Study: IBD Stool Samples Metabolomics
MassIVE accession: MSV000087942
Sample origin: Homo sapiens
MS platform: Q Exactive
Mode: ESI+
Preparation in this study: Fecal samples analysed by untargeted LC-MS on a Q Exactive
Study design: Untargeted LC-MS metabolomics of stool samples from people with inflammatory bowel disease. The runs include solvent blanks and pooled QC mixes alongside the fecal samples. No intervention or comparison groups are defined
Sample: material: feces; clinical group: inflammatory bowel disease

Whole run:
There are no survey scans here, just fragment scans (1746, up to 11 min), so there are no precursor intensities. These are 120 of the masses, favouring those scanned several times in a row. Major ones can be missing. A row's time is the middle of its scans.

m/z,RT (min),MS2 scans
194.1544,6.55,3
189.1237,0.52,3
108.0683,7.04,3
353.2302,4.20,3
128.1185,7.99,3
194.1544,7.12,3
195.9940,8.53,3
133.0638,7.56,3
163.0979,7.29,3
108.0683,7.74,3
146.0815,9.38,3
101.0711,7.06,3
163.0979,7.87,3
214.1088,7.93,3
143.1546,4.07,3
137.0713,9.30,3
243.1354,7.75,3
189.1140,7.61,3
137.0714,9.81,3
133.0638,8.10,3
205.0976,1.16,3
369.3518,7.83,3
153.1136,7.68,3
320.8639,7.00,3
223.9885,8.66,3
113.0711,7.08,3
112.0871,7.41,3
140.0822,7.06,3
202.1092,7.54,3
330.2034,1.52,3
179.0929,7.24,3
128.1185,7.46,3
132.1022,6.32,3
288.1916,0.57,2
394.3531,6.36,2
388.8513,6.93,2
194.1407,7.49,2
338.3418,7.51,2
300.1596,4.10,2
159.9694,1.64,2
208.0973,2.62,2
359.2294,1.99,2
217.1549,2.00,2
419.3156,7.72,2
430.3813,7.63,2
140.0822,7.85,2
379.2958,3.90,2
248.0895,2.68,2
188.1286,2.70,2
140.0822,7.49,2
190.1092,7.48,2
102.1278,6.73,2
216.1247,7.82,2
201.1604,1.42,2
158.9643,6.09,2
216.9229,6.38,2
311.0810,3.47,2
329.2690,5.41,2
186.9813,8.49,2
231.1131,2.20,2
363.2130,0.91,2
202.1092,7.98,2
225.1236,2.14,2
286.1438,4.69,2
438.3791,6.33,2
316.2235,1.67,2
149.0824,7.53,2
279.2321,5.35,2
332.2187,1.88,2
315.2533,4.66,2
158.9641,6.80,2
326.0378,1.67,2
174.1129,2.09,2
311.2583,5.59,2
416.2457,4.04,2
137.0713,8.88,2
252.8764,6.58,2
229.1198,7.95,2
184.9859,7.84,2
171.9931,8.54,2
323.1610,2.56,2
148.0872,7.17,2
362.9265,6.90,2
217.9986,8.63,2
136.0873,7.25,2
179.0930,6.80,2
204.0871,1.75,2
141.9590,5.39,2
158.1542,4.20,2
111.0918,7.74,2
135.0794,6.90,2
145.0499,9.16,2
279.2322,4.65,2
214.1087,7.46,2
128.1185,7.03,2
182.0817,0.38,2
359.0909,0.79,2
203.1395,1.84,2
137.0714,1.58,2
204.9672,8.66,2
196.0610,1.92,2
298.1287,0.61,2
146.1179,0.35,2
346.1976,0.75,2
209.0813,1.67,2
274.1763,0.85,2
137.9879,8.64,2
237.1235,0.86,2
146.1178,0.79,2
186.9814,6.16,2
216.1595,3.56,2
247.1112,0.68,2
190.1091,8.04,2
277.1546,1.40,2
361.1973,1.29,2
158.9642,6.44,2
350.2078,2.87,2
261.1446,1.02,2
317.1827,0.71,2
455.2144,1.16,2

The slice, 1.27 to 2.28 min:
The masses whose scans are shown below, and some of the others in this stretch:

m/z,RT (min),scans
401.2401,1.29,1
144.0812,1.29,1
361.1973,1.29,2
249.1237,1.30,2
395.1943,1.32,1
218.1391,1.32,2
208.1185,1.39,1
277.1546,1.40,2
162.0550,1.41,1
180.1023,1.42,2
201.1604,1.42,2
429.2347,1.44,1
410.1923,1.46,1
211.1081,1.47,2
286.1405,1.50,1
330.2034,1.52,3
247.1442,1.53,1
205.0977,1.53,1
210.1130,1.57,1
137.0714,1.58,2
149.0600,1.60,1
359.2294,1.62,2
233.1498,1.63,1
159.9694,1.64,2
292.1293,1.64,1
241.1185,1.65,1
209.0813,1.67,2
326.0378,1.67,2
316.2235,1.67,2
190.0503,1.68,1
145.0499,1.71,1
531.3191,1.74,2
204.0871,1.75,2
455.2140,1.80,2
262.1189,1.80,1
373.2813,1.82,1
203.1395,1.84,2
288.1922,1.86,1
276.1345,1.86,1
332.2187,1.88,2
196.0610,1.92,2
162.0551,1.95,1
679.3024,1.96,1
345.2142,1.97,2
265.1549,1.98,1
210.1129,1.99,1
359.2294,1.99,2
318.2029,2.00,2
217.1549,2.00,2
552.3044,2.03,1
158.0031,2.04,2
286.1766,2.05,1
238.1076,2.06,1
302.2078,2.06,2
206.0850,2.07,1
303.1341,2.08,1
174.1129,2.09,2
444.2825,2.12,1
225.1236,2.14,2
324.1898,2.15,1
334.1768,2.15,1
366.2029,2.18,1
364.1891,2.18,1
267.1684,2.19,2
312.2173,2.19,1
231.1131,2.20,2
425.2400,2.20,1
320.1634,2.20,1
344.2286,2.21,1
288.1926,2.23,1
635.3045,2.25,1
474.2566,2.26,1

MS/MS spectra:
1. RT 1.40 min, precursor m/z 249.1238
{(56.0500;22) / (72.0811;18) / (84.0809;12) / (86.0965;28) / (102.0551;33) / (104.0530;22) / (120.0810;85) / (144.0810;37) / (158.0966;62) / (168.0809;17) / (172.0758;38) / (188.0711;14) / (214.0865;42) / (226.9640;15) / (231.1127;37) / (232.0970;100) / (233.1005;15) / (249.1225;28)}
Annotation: Ion formula C13H17N2O3+; adduct and structure open. (p = 0.99).
Peak formulas, by exact mass: 56.0500 = C3H6N+; 72.0811 = C4H10N+; 84.0809 = C5H10N+; 86.0965 = C5H12N+; 102.0551 = C4H8NO2+; 120.0810 = C8H10N+; 144.0810 = C10H10N+; 158.0966 = C11H12N+ loss of C2H5NO3; 168.0809 = C12H10N+; 172.0758 = C11H10NO+ loss of C2H7NO2; 188.0711 = C11H10NO2+ loss of C2H7NO; 214.0865 = C13H12NO2+ loss of H2O + NH3; 231.1127 = C13H15N2O2+ loss of H2O; 232.0970 = C13H14NO3+ loss of NH3; 249.1225 = C13H17N2O3+ precursor

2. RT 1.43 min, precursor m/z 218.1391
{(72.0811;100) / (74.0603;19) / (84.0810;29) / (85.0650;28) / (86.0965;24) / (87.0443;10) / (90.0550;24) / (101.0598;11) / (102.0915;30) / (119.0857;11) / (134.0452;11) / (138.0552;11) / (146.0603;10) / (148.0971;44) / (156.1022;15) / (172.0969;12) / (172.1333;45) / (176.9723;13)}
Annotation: Ion formula C10H20NO4+; adduct and structure open. (p = 1.00).
Peak formulas, by exact mass: 72.0811 = C4H10N+; 74.0603 = C3H8NO+; 84.0810 = C5H10N+; 85.0650 = C5H9O+; 86.0965 = C5H12N+; 87.0443 = C4H7O2+; 90.0550 = C3H8NO2+; 101.0598 = C5H9O2+; 102.0915 = C5H12NO+; 119.0857 = C9H11+; 134.0452 = C4H8NO4+ loss of C6H12; 138.0552 = C7H8NO2+; 148.0971 = C6H14NO3+ loss of C4H6O; 156.1022 = C8H14NO2+ loss of C2H6O2; 172.0969 = C8H14NO3+ loss of C2H6O; 172.1333 = C9H18NO2+ loss of CH2O2

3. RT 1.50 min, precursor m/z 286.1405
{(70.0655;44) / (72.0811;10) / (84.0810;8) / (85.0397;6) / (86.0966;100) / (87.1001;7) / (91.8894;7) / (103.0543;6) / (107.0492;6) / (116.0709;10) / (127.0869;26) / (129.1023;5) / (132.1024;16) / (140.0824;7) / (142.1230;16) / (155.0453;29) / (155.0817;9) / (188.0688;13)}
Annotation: Best ion formula, uncertain: C12H20N3O5+. A better scan would help confirm this. (p = 0.69).
Candidates for C12H19N3O5 [M+H]+, with the chance of each: 22% CC(C)CC(NC(=O)CCC1NC(=O)NC1=O)C(=O)O; 78% something else
Peak formulas, by exact mass: 70.0655 = C4H8N+; 72.0811 = C4H10N+; 84.0810 = C5H10N+; 85.0397 = C3H5N2O+; 86.0966 = C5H12N+; 103.0543 = C8H7+; 107.0492 = C7H7O+; 116.0709 = C5H10NO2+; 127.0869 = C6H11N2O+; 129.1023 = C6H13N2O+; 132.1024 = C6H14NO2+; 140.0824 = C6H10N3O+; 142.1230 = C8H16NO+; 155.0453 = C6H7N2O3+; 155.0817 = C7H11N2O2+

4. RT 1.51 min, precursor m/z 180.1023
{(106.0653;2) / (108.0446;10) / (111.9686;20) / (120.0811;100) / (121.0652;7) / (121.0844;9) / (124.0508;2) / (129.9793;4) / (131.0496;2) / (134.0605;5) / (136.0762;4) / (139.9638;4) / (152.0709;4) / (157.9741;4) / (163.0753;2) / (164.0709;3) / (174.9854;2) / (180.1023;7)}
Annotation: Methyl l-phenylalaninate, COC(=O)C(N)Cc1ccccc1; C10H13NO2, [M+H]+. No standard was run. (p = 0.97).
Candidates for C10H13NO2 [M+H]+, with the chance of each: 97% Methyl l-phenylalaninate, COC(=O)C(N)Cc1ccccc1; 3% something else
Peak formulas, by exact mass: 108.0446 = C6H6NO+ loss of C4H8O; 120.0811 = C8H10N+ phenylalanine immonium; 121.0652 = C8H9O+ loss of C2H5NO; 134.0605 = C8H8NO+ loss of C2H6O; 152.0709 = C8H10NO2+ loss of C2H4; 180.1023 = C10H14NO2+ precursor

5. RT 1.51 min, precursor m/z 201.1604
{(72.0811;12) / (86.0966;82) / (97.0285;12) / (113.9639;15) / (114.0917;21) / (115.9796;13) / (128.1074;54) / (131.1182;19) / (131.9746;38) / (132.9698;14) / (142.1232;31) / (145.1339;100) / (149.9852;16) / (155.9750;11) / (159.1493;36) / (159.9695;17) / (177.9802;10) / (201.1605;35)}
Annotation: Level 3: C10H20N2O2 | [M+H]+ | CCC(=O)NCCCCCNC(C)=O or isomer.
Peak formulas, by exact mass: 72.0811 = C4H10N+; 86.0966 = C5H12N+; 114.0917 = C6H12NO+ loss of C4H9NO; 128.1074 = C7H14NO+ loss of C3H7NO; 131.1182 = C6H15N2O+ loss of C4H6O; 142.1232 = C8H16NO+ loss of C2H5NO; 145.1339 = C7H17N2O+ loss of C3H4O; 159.1493 = C8H19N2O+ loss of C2H2O; 201.1605 = C10H21N2O2+ precursor

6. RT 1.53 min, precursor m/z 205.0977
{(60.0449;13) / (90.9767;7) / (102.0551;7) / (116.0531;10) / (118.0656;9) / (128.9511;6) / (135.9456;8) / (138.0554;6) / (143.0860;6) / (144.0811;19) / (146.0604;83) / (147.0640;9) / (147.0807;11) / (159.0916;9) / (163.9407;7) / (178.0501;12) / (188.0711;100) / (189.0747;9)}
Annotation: [M+H]+ of C11H12N2O2. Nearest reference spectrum Tryptophan, [nH]1cc(CC(N)C(=O)O)c2ccccc12; the fit is partial, so an isomer is as likely. Could also be O=C(O)CNCc1c[nH]c2ccccc12.
Peak formulas, by exact mass: 118.0656 = C8H8N+ loss of C3H5NO2; 144.0811 = C10H10N+ loss of CH3NO2; 146.0604 = C9H8NO+ loss of C2H5NO; 159.0916 = C10H11N2+ loss of CH2O2; 188.0711 = C11H10NO2+ loss of NH3

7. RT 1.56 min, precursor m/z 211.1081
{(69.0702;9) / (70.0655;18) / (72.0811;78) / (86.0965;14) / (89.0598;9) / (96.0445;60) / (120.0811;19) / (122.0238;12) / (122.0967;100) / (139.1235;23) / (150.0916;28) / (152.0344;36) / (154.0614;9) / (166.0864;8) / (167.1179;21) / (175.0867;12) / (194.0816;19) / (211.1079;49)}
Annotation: C10H15N2O3+; most likely C10H14N2O3 as [M+H]+. No structure assigned. (p = 0.88).
Candidates for C10H14N2O3 [M+H]+, with the chance of each: 12% NCCCCn1c(C=O)ccc1C(=O)O (in silico); 88% something else
Peak formulas, by exact mass: 69.0702 = C5H9+; 70.0655 = C4H8N+; 72.0811 = C4H10N+; 86.0965 = C5H12N+; 89.0598 = C4H9O2+; 96.0445 = C5H6NO+; 120.0811 = C8H10N+ loss of C2H5NO3; 122.0238 = C6H4NO2+ loss of C4H11NO; 122.0967 = C8H12N+ loss of C2H3NO3; 139.1235 = C8H15N2+ loss of C2O3; 150.0916 = C9H12NO+ loss of CH3NO2; 152.0344 = C7H6NO3+ loss of C3H9N; 166.0864 = C9H12NO2+ loss of CH3NO; 167.1179 = C9H15N2O+ loss of CO2; 175.0867 = C10H11N2O+ loss of 2 H2O; 194.0816 = C10H12NO3+ loss of NH3; 211.1079 = C10H15N2O3+ precursor

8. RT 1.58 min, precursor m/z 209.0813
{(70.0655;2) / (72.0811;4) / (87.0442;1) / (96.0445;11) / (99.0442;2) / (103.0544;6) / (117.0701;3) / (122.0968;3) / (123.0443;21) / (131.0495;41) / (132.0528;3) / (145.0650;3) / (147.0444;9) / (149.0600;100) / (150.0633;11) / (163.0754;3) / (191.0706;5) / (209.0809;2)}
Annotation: Ion formula C11H13O4+; adduct and structure open. (p = 1.00).
Peak formulas, by exact mass: 103.0544 = C8H7+; 123.0443 = C7H7O2+ loss of C4H6O2; 131.0495 = C9H7O+ loss of C2H6O3; 147.0444 = C9H7O2+ loss of C2H6O2; 149.0600 = C9H9O2+ loss of C2H4O2; 191.0706 = C11H11O3+ loss of H2O; 209.0809 = C11H13O4+ precursor

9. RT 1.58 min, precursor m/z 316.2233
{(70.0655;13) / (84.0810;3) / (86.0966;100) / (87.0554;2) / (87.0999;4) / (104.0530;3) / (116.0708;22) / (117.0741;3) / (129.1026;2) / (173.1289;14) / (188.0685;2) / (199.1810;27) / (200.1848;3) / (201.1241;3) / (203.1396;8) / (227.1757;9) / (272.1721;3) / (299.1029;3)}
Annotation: C15H30N3O4+; most likely C15H29N3O4 as [M+H]+. No structure assigned. (p = 0.98).
Peak formulas, by exact mass: 70.0655 = C4H8N+; 86.0966 = C5H12N+; 116.0708 = C5H10NO2+; 173.1289 = C8H17N2O2+; 199.1810 = C11H23N2O+; 203.1396 = C9H19N2O3+; 227.1757 = C12H23N2O2+ loss of C3H7NO2

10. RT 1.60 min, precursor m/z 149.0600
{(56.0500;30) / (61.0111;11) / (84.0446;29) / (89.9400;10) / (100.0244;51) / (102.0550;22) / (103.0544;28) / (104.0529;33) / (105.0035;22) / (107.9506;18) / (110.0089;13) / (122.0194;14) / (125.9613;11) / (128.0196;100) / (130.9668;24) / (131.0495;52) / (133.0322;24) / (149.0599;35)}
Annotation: C9H9O2+; most likely C9H8O2 as [M+H]+. No structure assigned. Some main peaks are unassigned, so the spectrum may be mixed.

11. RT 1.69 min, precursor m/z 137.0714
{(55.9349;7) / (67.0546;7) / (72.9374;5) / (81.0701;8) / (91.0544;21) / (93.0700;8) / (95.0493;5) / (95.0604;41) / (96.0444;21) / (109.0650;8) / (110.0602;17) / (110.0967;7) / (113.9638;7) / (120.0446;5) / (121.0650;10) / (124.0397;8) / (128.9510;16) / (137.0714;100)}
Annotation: Ion formula C7H9N2O+; adduct and structure open. (p = 0.91).
Peak formulas, by exact mass: 67.0546 = C5H7+ loss of C2H2N2O; 81.0701 = C6H9+ loss of CN2O; 95.0493 = C6H7O+ loss of CH2N2; 95.0604 = C5H7N2+ loss of C2H2O; 96.0444 = C5H6NO+ loss of C2H3N; 110.0602 = C6H8NO+ loss of HCN; 120.0446 = C7H6NO+ loss of NH3; 137.0714 = C7H9N2O+ precursor

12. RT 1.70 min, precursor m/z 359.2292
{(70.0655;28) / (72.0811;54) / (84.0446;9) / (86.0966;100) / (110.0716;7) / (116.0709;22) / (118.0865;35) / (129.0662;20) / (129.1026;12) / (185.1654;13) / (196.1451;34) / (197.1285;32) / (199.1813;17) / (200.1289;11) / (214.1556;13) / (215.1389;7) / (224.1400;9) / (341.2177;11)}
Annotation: C16H31N4O5+; most likely C16H30N4O5 as [M+H]+. No structure assigned. (p = 0.97).
Candidates for C16H30N4O5 [M+H]+, with the chance of each: 12% Gln-Leu-Val, CC(C)CC(NC(=O)C(N)CCC(N)=O)C(=O)NC(C(=O)O)C(C)C; 8% Gln-Ile-Val, CCC(C)C(NC(=O)C(N)CCC(N)=O)C(=O)NC(C(=O)O)C(C)C; 80% something else
Peak formulas, by exact mass: 70.0655 = C4H8N+; 72.0811 = C4H10N+; 84.0446 = C4H6NO+; 86.0966 = C5H12N+; 110.0716 = C5H8N3+; 116.0709 = C5H10NO2+; 118.0865 = C5H12NO2+; 129.0662 = C5H9N2O2+; 129.1026 = C6H13N2O+; 185.1654 = C10H21N2O+; 196.1451 = C10H18N3O+; 197.1285 = C10H17N2O2+; 199.1813 = C11H23N2O+; 200.1289 = C10H18NO3+; 214.1556 = C10H20N3O2+; 215.1389 = C10H19N2O3+; 224.1400 = C11H18N3O2+

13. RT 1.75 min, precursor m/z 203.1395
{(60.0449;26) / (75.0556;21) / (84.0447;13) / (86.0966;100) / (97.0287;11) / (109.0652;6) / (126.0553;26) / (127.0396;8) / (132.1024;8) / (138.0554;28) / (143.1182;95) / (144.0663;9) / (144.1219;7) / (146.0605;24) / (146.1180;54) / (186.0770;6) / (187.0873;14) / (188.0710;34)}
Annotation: C9H19N2O3+; most likely C9H18N2O3 as [M+H]+. No structure assigned. (p = 0.94).
Candidates for C9H18N2O3 [M+H]+, with the chance of each: 13% methyl (2S)-2-[(2-aminoacetyl)amino]-4-methylpentanoate, COC(=O)C(CC(C)C)NC(=O)CN; 6% methyl (2S,3S)-2-[(2-aminoacetyl)amino]-3-methylpentanoate, CCC(C)C(NC(=O)CN)C(=O)OC; 81% something else
Peak formulas, by exact mass: 60.0449 = C2H6NO+; 75.0556 = C2H7N2O+; 84.0447 = C4H6NO+; 86.0966 = C5H12N+; 97.0287 = C5H5O2+; 109.0652 = C7H9O+; 126.0553 = C6H8NO2+; 132.1024 = C6H14NO2+ loss of C3H5NO; 143.1182 = C7H15N2O+ loss of C2H4O2; 144.0663 = C6H10NO3+ loss of C3H9N; 146.1180 = C7H16NO2+ loss of C2H3NO

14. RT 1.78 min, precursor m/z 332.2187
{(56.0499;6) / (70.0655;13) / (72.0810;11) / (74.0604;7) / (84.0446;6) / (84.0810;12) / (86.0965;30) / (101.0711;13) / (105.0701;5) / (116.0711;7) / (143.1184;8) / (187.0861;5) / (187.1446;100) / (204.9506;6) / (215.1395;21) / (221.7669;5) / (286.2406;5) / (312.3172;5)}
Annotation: C15H30N3O5+; most likely C15H29N3O5 as [M+H]+. No structure assigned. (p = 0.95).
Candidates for C15H29N3O5 [M+H]+, with the chance of each: 16% Thr-Leu-Val, CC(C)CC(NC(=O)C(N)C(C)O)C(=O)NC(C(=O)O)C(C)C; 11% Thr-Ile-Val, CCC(C)C(NC(=O)C(N)C(C)O)C(=O)NC(C(=O)O)C(C)C; 73% something else
Peak formulas, by exact mass: 56.0499 = C3H6N+; 70.0655 = C4H8N+; 72.0810 = C4H10N+; 74.0604 = C3H8NO+; 84.0446 = C4H6NO+; 84.0810 = C5H10N+; 86.0965 = C5H12N+; 101.0711 = C4H9N2O+; 105.0701 = C8H9+; 116.0711 = C5H10NO2+; 143.1184 = C7H15N2O+; 187.1446 = C9H19N2O2+; 215.1395 = C10H19N2O3+

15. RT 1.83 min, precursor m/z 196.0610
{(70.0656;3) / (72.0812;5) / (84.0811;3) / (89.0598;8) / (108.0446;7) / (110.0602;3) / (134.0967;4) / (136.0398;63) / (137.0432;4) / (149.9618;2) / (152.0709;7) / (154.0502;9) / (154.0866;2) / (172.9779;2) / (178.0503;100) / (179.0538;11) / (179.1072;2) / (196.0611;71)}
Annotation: N-Acetyl Mesalazine, C9H9NO4, [M+H]+, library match (level 2). SMILES CC(=O)Nc1ccc(O)c(C(=O)O)c1.
Peak formulas, by exact mass: 108.0446 = C6H6NO+ loss of C3H4O3; 136.0398 = C7H6NO2+ loss of C2H4O2; 152.0709 = C8H10NO2+ loss of CO2; 154.0502 = C7H8NO3+ loss of C2H2O; 178.0503 = C9H8NO3+ loss of H2O; 196.0611 = C9H10NO4+ precursor

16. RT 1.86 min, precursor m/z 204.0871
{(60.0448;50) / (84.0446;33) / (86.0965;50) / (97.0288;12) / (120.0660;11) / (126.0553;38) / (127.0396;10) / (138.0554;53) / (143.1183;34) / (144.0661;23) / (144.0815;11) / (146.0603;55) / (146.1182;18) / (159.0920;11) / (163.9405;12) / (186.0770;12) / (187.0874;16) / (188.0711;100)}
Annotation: Best ion formula, uncertain: C8H14NO5+. (p = 0.76).
Candidates for C8H15NO6 [M+H-H2O]+, with the chance of each: 11% N-acetylglucosamine, CC(=O)NC1C(O)OC(CO)C(O)C1O; 7% N-Acetyl-glucopyranosylamine, CC(=O)NC1OC(CO)C(O)C(O)C1O; 82% something else
Peak formulas, by exact mass: 60.0448 = C2H6NO+; 84.0446 = C4H6NO+; 86.0965 = C5H12N+; 97.0288 = C5H5O2+; 120.0660 = C4H10NO3+ loss of C4H4O2; 126.0553 = C6H8NO2+ loss of C2H6O3; 127.0396 = C6H7O3+ loss of C2H7NO2; 138.0554 = C7H8NO2+; 144.0661 = C6H10NO3+ loss of C2H4O2; 186.0770 = C8H12NO4+ loss of H2O

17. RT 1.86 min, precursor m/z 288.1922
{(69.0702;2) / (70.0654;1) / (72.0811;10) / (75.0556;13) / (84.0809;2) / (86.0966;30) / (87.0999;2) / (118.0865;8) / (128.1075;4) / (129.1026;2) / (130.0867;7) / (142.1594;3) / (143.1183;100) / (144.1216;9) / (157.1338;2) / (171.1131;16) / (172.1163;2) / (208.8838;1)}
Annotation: C13H26N3O4+; most likely C13H25N3O4 as [M+H]+. No structure assigned. (p = 0.96).
Candidates for C13H25N3O4 [M+H]+, with the chance of each: 21% Gly-Ile-Val, CCC(C)C(NC(=O)CN)C(=O)NC(C(=O)O)C(C)C; 10% Gly-Leu-Val, CC(C)CC(NC(=O)CN)C(=O)NC(C(=O)O)C(C)C; 69% something else
Peak formulas, by exact mass: 72.0811 = C4H10N+; 75.0556 = C2H7N2O+; 86.0966 = C5H12N+; 118.0865 = C5H12NO2+; 130.0867 = C6H12NO2+; 143.1183 = C7H15N2O+; 171.1131 = C8H15N2O2+

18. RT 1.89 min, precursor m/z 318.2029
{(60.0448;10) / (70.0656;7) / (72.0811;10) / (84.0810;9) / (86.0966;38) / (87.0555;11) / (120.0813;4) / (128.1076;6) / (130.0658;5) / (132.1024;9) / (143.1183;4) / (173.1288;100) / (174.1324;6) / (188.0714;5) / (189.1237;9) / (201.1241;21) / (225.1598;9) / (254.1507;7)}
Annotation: C14H28N3O5+; most likely C14H27N3O5 as [M+H]+. No structure assigned. (p = 0.95).
Candidates for C14H27N3O5 [M+H]+, with the chance of each: 35% Ser-Ile-Val, CCC(C)C(NC(=O)C(N)CO)C(=O)NC(C(=O)O)C(C)C; 11% Ser-Leu-Val, CC(C)CC(NC(=O)C(N)CO)C(=O)NC(C(=O)O)C(C)C; 54% something else
Peak formulas, by exact mass: 60.0448 = C2H6NO+; 70.0656 = C4H8N+; 72.0811 = C4H10N+; 84.0810 = C5H10N+; 86.0966 = C5H12N+; 87.0555 = C3H7N2O+; 120.0813 = C8H10N+; 128.1076 = C7H14NO+; 130.0658 = C9H8N+; 132.1024 = C6H14NO2+; 143.1183 = C7H15N2O+; 173.1288 = C8H17N2O2+; 189.1237 = C8H17N2O3+; 201.1241 = C9H17N2O3+; 225.1598 = C12H21N2O2+ loss of C2H7NO3; 254.1507 = C12H20N3O3+

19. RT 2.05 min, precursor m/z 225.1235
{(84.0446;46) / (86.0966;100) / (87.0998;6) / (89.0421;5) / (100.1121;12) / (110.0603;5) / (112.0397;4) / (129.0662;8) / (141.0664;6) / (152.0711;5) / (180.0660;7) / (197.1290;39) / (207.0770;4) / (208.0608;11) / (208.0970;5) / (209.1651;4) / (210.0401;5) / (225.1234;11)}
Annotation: Ion formula C11H17N2O3+; adduct and structure open. (p = 1.00).
Candidates, with the chance of each: 14% Pyroglutamylleucine, CC(C)CC(NC(=O)C1CCC(=O)N1)C(=O)O as [M+H-H2O]+; 13% CC(C)CC1NC(=O)C(CCC(=O)O)NC1=O as [M+H-H2O]+; 3% CC(C)CC1NC(=O)C2CC(=O)CN2C1=O as [M+H]+ (in silico); 70% something else
Peak formulas, by exact mass: 84.0446 = C4H6NO+; 86.0966 = C5H12N+; 100.1121 = C6H14N+; 110.0603 = C6H8NO+; 112.0397 = C5H6NO2+; 129.0662 = C5H9N2O2+ loss of C6H8O; 141.0664 = C6H9N2O2+ loss of C5H8O; 152.0711 = C8H10NO2+ loss of C3H7NO; 180.0660 = C9H10NO3+ loss of C2H7N; 197.1290 = C10H17N2O2+ loss of CO; 208.0970 = C11H14NO3+ loss of NH3; 225.1234 = C11H17N2O3+ precursor

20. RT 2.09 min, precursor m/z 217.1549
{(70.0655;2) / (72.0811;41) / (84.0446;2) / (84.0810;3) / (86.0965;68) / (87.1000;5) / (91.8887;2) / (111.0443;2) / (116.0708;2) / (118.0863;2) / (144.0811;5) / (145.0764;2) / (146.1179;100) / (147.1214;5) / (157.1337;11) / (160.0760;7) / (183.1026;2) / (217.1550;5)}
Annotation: C10H21N2O3+; most likely C10H20N2O3 as [M+H]+. No structure assigned. (p = 0.97). Likely class: Carboxylic acids and derivatives.
Candidates for C10H20N2O3 [M+H]+, with the chance of each: 17% Valylvaline, CC(C)C(N)C(=O)NC(C(=O)O)C(C)C; 83% something else
Peak formulas, by exact mass: 72.0811 = C4H10N+; 86.0965 = C5H12N+; 146.1179 = C7H16NO2+ loss of C3H5NO; 157.1337 = C8H17N2O+ loss of C2H4O2; 217.1550 = C10H21N2O3+ precursor

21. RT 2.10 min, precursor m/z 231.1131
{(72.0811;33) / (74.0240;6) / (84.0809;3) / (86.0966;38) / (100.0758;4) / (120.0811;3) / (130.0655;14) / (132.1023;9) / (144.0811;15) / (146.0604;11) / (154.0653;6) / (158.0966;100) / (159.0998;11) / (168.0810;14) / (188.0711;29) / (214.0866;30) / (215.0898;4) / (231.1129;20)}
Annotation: C13H14N2O2, [M+H]+: Tetrahydroharman-3-carboxylic acid or an isomer (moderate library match). CC1NC(C(=O)O)Cc2c1[nH]c1ccccc21.
Peak formulas, by exact mass: 74.0240 = C2H4NO2+; 130.0655 = C9H8N+; 144.0811 = C10H10N+ loss of C3H5NO2; 146.0604 = C9H8NO+ loss of C4H7NO; 154.0653 = C11H8N+ loss of C2H7NO2; 158.0966 = C11H12N+ loss of C2H3NO2; 168.0810 = C12H10N+ loss of CH5NO2; 188.0711 = C11H10NO2+ loss of C2H5N; 214.0866 = C13H12NO2+ loss of NH3; 231.1129 = C13H15N2O2+ precursor

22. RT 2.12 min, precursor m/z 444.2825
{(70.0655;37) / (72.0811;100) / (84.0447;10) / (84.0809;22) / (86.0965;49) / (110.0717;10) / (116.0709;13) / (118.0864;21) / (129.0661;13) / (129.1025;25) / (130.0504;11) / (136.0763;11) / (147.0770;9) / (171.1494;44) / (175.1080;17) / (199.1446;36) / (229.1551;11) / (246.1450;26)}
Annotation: C20H38N5O6+; most likely C20H37N5O6 as [M+H]+. No structure assigned. (p = 0.93).
Candidates for C20H37N5O6 [M+H]+, with the chance of each: 17% CC(NC(=O)C(NC(=O)C(N)C(C)C)C(C)C)C(=O)NCC(=O)NC(C(=O)O)C(C)C (in silico); 83% something else
Peak formulas, by exact mass: 70.0655 = C4H8N+; 72.0811 = C4H10N+; 84.0447 = C4H6NO+; 84.0809 = C5H10N+; 86.0965 = C5H12N+; 110.0717 = C5H8N3+; 116.0709 = C5H10NO2+; 118.0864 = C5H12NO2+; 129.0661 = C5H9N2O2+; 129.1025 = C6H13N2O+; 130.0504 = C5H8NO3+; 136.0763 = C8H10NO+; 147.0770 = C5H11N2O3+; 171.1494 = C9H19N2O+; 175.1080 = C7H15N2O3+; 199.1446 = C10H19N2O2+; 229.1551 = C11H21N2O3+; 246.1450 = C10H20N3O4+

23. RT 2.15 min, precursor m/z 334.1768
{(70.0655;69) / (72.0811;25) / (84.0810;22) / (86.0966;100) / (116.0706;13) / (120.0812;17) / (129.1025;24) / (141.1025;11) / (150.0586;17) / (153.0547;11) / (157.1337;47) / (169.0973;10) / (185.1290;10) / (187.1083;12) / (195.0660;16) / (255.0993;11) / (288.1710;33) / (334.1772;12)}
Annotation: Best ion formula, uncertain: C17H24N3O4+. (p = 0.64).
Peak formulas, by exact mass: 70.0655 = C4H8N+; 72.0811 = C4H10N+; 84.0810 = C5H10N+; 86.0966 = C5H12N+; 116.0706 = C5H10NO2+; 120.0812 = C8H10N+; 129.1025 = C6H13N2O+; 141.1025 = C7H13N2O+; 153.0547 = C8H9O3+; 157.1337 = C8H17N2O+; 169.0973 = C8H13N2O2+; 185.1290 = C9H17N2O2+; 187.1083 = C8H15N2O3+; 195.0660 = C10H11O4+; 288.1710 = C16H22N3O2+ loss of CH2O2; 334.1772 = C17H24N3O4+ precursor

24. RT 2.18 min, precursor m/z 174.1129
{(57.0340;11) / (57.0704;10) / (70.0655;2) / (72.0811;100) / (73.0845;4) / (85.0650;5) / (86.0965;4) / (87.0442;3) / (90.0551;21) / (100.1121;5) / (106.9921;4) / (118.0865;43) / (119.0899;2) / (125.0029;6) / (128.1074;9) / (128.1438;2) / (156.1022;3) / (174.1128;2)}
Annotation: C8H16NO3+; most likely C8H15NO3 as [M+H]+. No structure assigned. (p = 0.97). Likely class: Carboxylic acids and derivatives.
Peak formulas, by exact mass: 57.0340 = C3H5O+; 57.0704 = C4H9+; 72.0811 = C4H10N+; 85.0650 = C5H9O+ loss of C3H7NO2; 90.0551 = C3H8NO2+ loss of C5H8O; 100.1121 = C6H14N+ loss of C2H2O3; 118.0865 = C5H12NO2+ loss of C3H4O; 128.1074 = C7H14NO+ loss of CH2O2; 174.1128 = C8H16NO3+ precursor

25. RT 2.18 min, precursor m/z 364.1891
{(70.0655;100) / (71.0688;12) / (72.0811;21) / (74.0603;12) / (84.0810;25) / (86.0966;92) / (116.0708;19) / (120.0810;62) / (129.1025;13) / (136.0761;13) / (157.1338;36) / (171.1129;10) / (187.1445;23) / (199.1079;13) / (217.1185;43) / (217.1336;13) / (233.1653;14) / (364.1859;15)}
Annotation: Best ion formula, uncertain: C15H30N3O5S+. (p = 0.70).
Peak formulas, by exact mass: 70.0655 = C4H8N+; 72.0811 = C4H10N+; 74.0603 = C3H8NO+; 84.0810 = C5H10N+; 86.0966 = C5H12N+; 116.0708 = C5H10NO2+; 120.0810 = C8H10N+; 129.1025 = C6H13N2O+; 136.0761 = C8H10NO+; 157.1338 = C8H17N2O+; 171.1129 = C8H15N2O2+; 187.1445 = C9H19N2O2+; 199.1079 = C9H15N2O3+; 217.1185 = C9H17N2O4+; 217.1336 = C13H17N2O+; 233.1653 = C14H21N2O+

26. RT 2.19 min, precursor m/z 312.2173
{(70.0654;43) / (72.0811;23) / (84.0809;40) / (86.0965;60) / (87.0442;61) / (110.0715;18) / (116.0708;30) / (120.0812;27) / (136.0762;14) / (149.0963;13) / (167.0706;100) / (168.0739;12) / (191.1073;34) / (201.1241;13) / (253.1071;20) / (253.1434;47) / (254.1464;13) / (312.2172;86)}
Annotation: Ion formula C17H30NO4+; adduct and structure open. (p = 0.95).
Peak formulas, by exact mass: 70.0654 = C4H8N+; 72.0811 = C4H10N+; 84.0809 = C5H10N+; 86.0965 = C5H12N+; 87.0442 = C4H7O2+; 116.0708 = C5H10NO2+; 120.0812 = C8H10N+; 136.0762 = C8H10NO+; 149.0963 = C10H13O+; 167.0706 = C9H11O3+; 253.1434 = C14H21O4+ loss of C3H9N; 312.2172 = C17H30NO4+ precursor

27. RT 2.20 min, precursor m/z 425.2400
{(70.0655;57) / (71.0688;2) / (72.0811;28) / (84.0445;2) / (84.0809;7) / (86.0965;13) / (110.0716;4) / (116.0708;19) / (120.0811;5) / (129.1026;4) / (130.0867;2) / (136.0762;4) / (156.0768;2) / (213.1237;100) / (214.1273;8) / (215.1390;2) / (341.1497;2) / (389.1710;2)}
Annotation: Ion formula C20H33N4O6+; adduct and structure open. (p = 0.99).
Peak formulas, by exact mass: 70.0655 = C4H8N+; 72.0811 = C4H10N+; 84.0809 = C5H10N+; 86.0965 = C5H12N+; 110.0716 = C5H8N3+; 116.0708 = C5H10NO2+; 120.0811 = C8H10N+; 136.0762 = C8H10NO+; 213.1237 = C10H17N2O3+

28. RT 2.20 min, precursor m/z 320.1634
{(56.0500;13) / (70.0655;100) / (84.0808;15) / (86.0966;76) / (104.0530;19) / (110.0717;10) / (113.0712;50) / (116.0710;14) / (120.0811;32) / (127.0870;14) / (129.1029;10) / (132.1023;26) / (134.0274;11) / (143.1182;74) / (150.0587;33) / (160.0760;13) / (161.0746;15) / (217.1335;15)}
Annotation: C13H26N3O4S+; most likely C13H25N3O4S as [M+H]+. No structure assigned. (p = 0.97).
Candidates for C13H25N3O4S [M+H]+, with the chance of each: 21% Gly-Leu-Met, CSCCC(NC(=O)C(CC(C)C)NC(=O)CN)C(=O)O; 4% Gly-Ile-Met, CCC(C)C(NC(=O)CN)C(=O)NC(CCSC)C(=O)O; 75% something else
Peak formulas, by exact mass: 56.0500 = C3H6N+; 70.0655 = C4H8N+; 84.0808 = C5H10N+; 86.0966 = C5H12N+; 104.0530 = C4H10NS+; 110.0717 = C5H8N3+; 113.0712 = C5H9N2O+; 116.0710 = C5H10NO2+; 120.0811 = C8H10N+; 127.0870 = C6H11N2O+; 129.1029 = C6H13N2O+; 132.1023 = C6H14NO2+; 134.0274 = C4H8NO2S+; 143.1182 = C7H15N2O+; 150.0587 = C5H12NO2S+; 160.0760 = C10H10NO+; 161.0746 = C6H13N2OS+; 217.1335 = C13H17N2O+

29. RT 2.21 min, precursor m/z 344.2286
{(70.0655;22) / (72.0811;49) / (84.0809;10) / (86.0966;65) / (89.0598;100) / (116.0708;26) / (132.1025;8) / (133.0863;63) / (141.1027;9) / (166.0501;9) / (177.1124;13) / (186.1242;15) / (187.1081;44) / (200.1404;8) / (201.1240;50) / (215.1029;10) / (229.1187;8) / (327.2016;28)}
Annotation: Ion formula C14H34NO8+; adduct and structure open. (p = 1.00).
Peak formulas, by exact mass: 89.0598 = C4H9O2+; 133.0863 = C6H13O3+; 177.1124 = C8H17O4+; 327.2016 = C14H31O8+ loss of NH3

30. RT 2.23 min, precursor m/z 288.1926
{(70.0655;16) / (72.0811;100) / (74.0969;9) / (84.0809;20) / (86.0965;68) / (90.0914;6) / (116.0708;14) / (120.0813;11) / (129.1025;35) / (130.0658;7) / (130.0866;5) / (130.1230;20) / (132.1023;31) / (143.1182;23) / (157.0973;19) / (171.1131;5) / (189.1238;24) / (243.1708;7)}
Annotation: C13H26N3O4+; most likely C13H25N3O4 as [M+H]+. No structure assigned. (p = 0.96).
Candidates for C13H25N3O4 [M+H]+, with the chance of each: 36% Val-Gly-Ile, CCC(C)C(NC(=O)CNC(=O)C(N)C(C)C)C(=O)O; 9% Val-Gly-Leu, CC(C)CC(NC(=O)CNC(=O)C(N)C(C)C)C(=O)O; 55% something else
Peak formulas, by exact mass: 70.0655 = C4H8N+; 72.0811 = C4H10N+; 74.0969 = C4H12N+; 84.0809 = C5H10N+; 86.0965 = C5H12N+; 90.0914 = C4H12NO+; 116.0708 = C5H10NO2+; 120.0813 = C8H10N+; 129.1025 = C6H13N2O+; 130.0658 = C9H8N+; 130.0866 = C6H12NO2+; 130.1230 = C7H16NO+; 132.1023 = C6H14NO2+; 143.1182 = C7H15N2O+; 157.0973 = C7H13N2O2+; 171.1131 = C8H15N2O2+; 189.1238 = C8H17N2O3+ loss of C5H9NO; 243.1708 = C12H23N2O3+ loss of CH3NO

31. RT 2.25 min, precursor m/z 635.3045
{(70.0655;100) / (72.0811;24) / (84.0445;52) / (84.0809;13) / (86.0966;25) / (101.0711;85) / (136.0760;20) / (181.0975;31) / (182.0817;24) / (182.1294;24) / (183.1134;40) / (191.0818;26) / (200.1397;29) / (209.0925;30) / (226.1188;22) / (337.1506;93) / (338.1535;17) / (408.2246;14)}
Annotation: [M+H]+ of C29H42N6O10; a weak lead is CC(C)C(NC(=O)C(CCC(N)=O)NC(=O)C1CCCN1C(=O)C(N)CCC(=O)O)C(=O)NC(Cc1ccc(O)cc1)C(=O)O or something close to it. (p = 0.50).
Candidates for C29H42N6O10 [M+H]+, with the chance of each: 16% CC(C)C(NC(=O)C(CCC(N)=O)NC(=O)C1CCCN1C(=O)C(N)CCC(=O)O)C(=O)NC(Cc1ccc(O)cc1)C(=O)O; 84% something else
Peak formulas, by exact mass: 70.0655 = C4H8N+; 72.0811 = C4H10N+; 84.0445 = C4H6NO+; 84.0809 = C5H10N+; 86.0966 = C5H12N+; 101.0711 = C4H9N2O+; 136.0760 = C8H10NO+; 181.0975 = C9H13N2O2+; 182.0817 = C9H12NO3+; 182.1294 = C9H16N3O+; 183.1134 = C9H15N2O2+; 191.0818 = C10H11N2O2+; 200.1397 = C9H18N3O2+; 209.0925 = C10H13N2O3+; 226.1188 = C10H16N3O3+

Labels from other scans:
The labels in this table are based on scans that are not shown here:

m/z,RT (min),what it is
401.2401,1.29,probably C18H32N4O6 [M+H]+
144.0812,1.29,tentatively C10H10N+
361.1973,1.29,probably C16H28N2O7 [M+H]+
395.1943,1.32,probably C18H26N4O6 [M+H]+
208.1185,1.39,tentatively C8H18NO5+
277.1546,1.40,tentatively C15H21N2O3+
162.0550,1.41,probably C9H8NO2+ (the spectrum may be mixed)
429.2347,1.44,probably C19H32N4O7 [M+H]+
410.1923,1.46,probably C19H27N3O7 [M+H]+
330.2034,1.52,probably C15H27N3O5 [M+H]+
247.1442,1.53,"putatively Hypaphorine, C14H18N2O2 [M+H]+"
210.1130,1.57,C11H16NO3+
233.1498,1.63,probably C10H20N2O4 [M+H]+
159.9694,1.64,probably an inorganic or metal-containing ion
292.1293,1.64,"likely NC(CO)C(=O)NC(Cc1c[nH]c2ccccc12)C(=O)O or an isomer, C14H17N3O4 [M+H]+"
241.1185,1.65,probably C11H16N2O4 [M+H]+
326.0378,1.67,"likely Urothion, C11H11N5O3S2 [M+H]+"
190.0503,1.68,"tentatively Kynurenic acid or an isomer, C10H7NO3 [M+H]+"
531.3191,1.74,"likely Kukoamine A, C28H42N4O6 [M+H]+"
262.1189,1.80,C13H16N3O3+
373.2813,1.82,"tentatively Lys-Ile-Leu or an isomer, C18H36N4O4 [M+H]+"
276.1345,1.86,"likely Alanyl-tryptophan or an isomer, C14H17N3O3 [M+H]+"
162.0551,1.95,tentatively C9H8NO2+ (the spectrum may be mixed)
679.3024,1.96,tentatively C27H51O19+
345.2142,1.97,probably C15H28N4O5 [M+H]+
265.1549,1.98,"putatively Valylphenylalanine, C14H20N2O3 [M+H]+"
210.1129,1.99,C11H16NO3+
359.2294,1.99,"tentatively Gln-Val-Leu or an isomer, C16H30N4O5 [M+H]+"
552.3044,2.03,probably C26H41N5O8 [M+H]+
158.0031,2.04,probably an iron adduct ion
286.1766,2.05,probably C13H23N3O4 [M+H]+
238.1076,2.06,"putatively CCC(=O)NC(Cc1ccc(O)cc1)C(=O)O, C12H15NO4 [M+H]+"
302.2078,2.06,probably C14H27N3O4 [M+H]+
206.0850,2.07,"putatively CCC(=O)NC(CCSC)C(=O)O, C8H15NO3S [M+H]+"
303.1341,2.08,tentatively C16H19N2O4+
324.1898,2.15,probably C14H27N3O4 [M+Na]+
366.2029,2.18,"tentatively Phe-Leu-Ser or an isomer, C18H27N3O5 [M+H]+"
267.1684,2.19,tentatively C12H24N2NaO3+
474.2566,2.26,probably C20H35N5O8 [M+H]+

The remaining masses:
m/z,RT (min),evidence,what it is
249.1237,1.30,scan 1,C13H17N2O3+
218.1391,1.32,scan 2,C10H20NO4+
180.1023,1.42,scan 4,"Methyl l-phenylalaninate, C10H13NO2 [M+H]+"
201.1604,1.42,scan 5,"tentatively CCC(=O)NCCCCCNC(C)=O or an isomer, C10H20N2O2 [M+H]+"
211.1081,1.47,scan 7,probably C10H14N2O3 [M+H]+
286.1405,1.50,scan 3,tentatively C12H20N3O5+
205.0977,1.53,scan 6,"tentatively Tryptophan or an isomer, C11H12N2O2 [M+H]+"
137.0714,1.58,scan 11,C7H9N2O+
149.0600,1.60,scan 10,probably C9H8O2 [M+H]+ (the spectrum may be mixed)
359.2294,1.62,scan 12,probably C16H30N4O5 [M+H]+
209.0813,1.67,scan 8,C11H13O4+
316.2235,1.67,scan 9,probably C15H29N3O4 [M+H]+
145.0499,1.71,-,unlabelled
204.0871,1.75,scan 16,tentatively C8H14NO5+
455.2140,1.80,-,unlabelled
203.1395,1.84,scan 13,probably C9H18N2O3 [M+H]+
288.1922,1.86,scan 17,probably C13H25N3O4 [M+H]+
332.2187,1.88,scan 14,probably C15H29N3O5 [M+H]+
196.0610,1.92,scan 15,"putatively N-Acetyl Mesalazine, C9H9NO4 [M+H]+"
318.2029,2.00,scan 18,probably C14H27N3O5 [M+H]+
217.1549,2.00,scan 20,probably C10H20N2O3 [M+H]+
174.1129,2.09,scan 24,probably C8H15NO3 [M+H]+
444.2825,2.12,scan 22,probably C20H37N5O6 [M+H]+
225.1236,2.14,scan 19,C11H17N2O3+
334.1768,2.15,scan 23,tentatively C17H24N3O4+
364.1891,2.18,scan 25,tentatively C15H30N3O5S+
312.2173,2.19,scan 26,C17H30NO4+
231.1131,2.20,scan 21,"tentatively Tetrahydroharman-3-carboxylic acid or an isomer, C13H14N2O2 [M+H]+"
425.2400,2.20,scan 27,C20H33N4O6+
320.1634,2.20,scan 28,probably C13H25N3O4S [M+H]+
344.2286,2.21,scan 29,C14H34NO8+
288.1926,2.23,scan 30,probably C13H25N3O4 [M+H]+
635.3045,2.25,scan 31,"tentatively CC(C)C(NC(=O)C(CCC(N)=O)NC(=O)C1CCCN1C(=O)C(N)CCC(=O)O)C(=O)NC(Cc1ccc(O)cc1)C(=O)O or an isomer, C29H42N6O10 [M+H]+"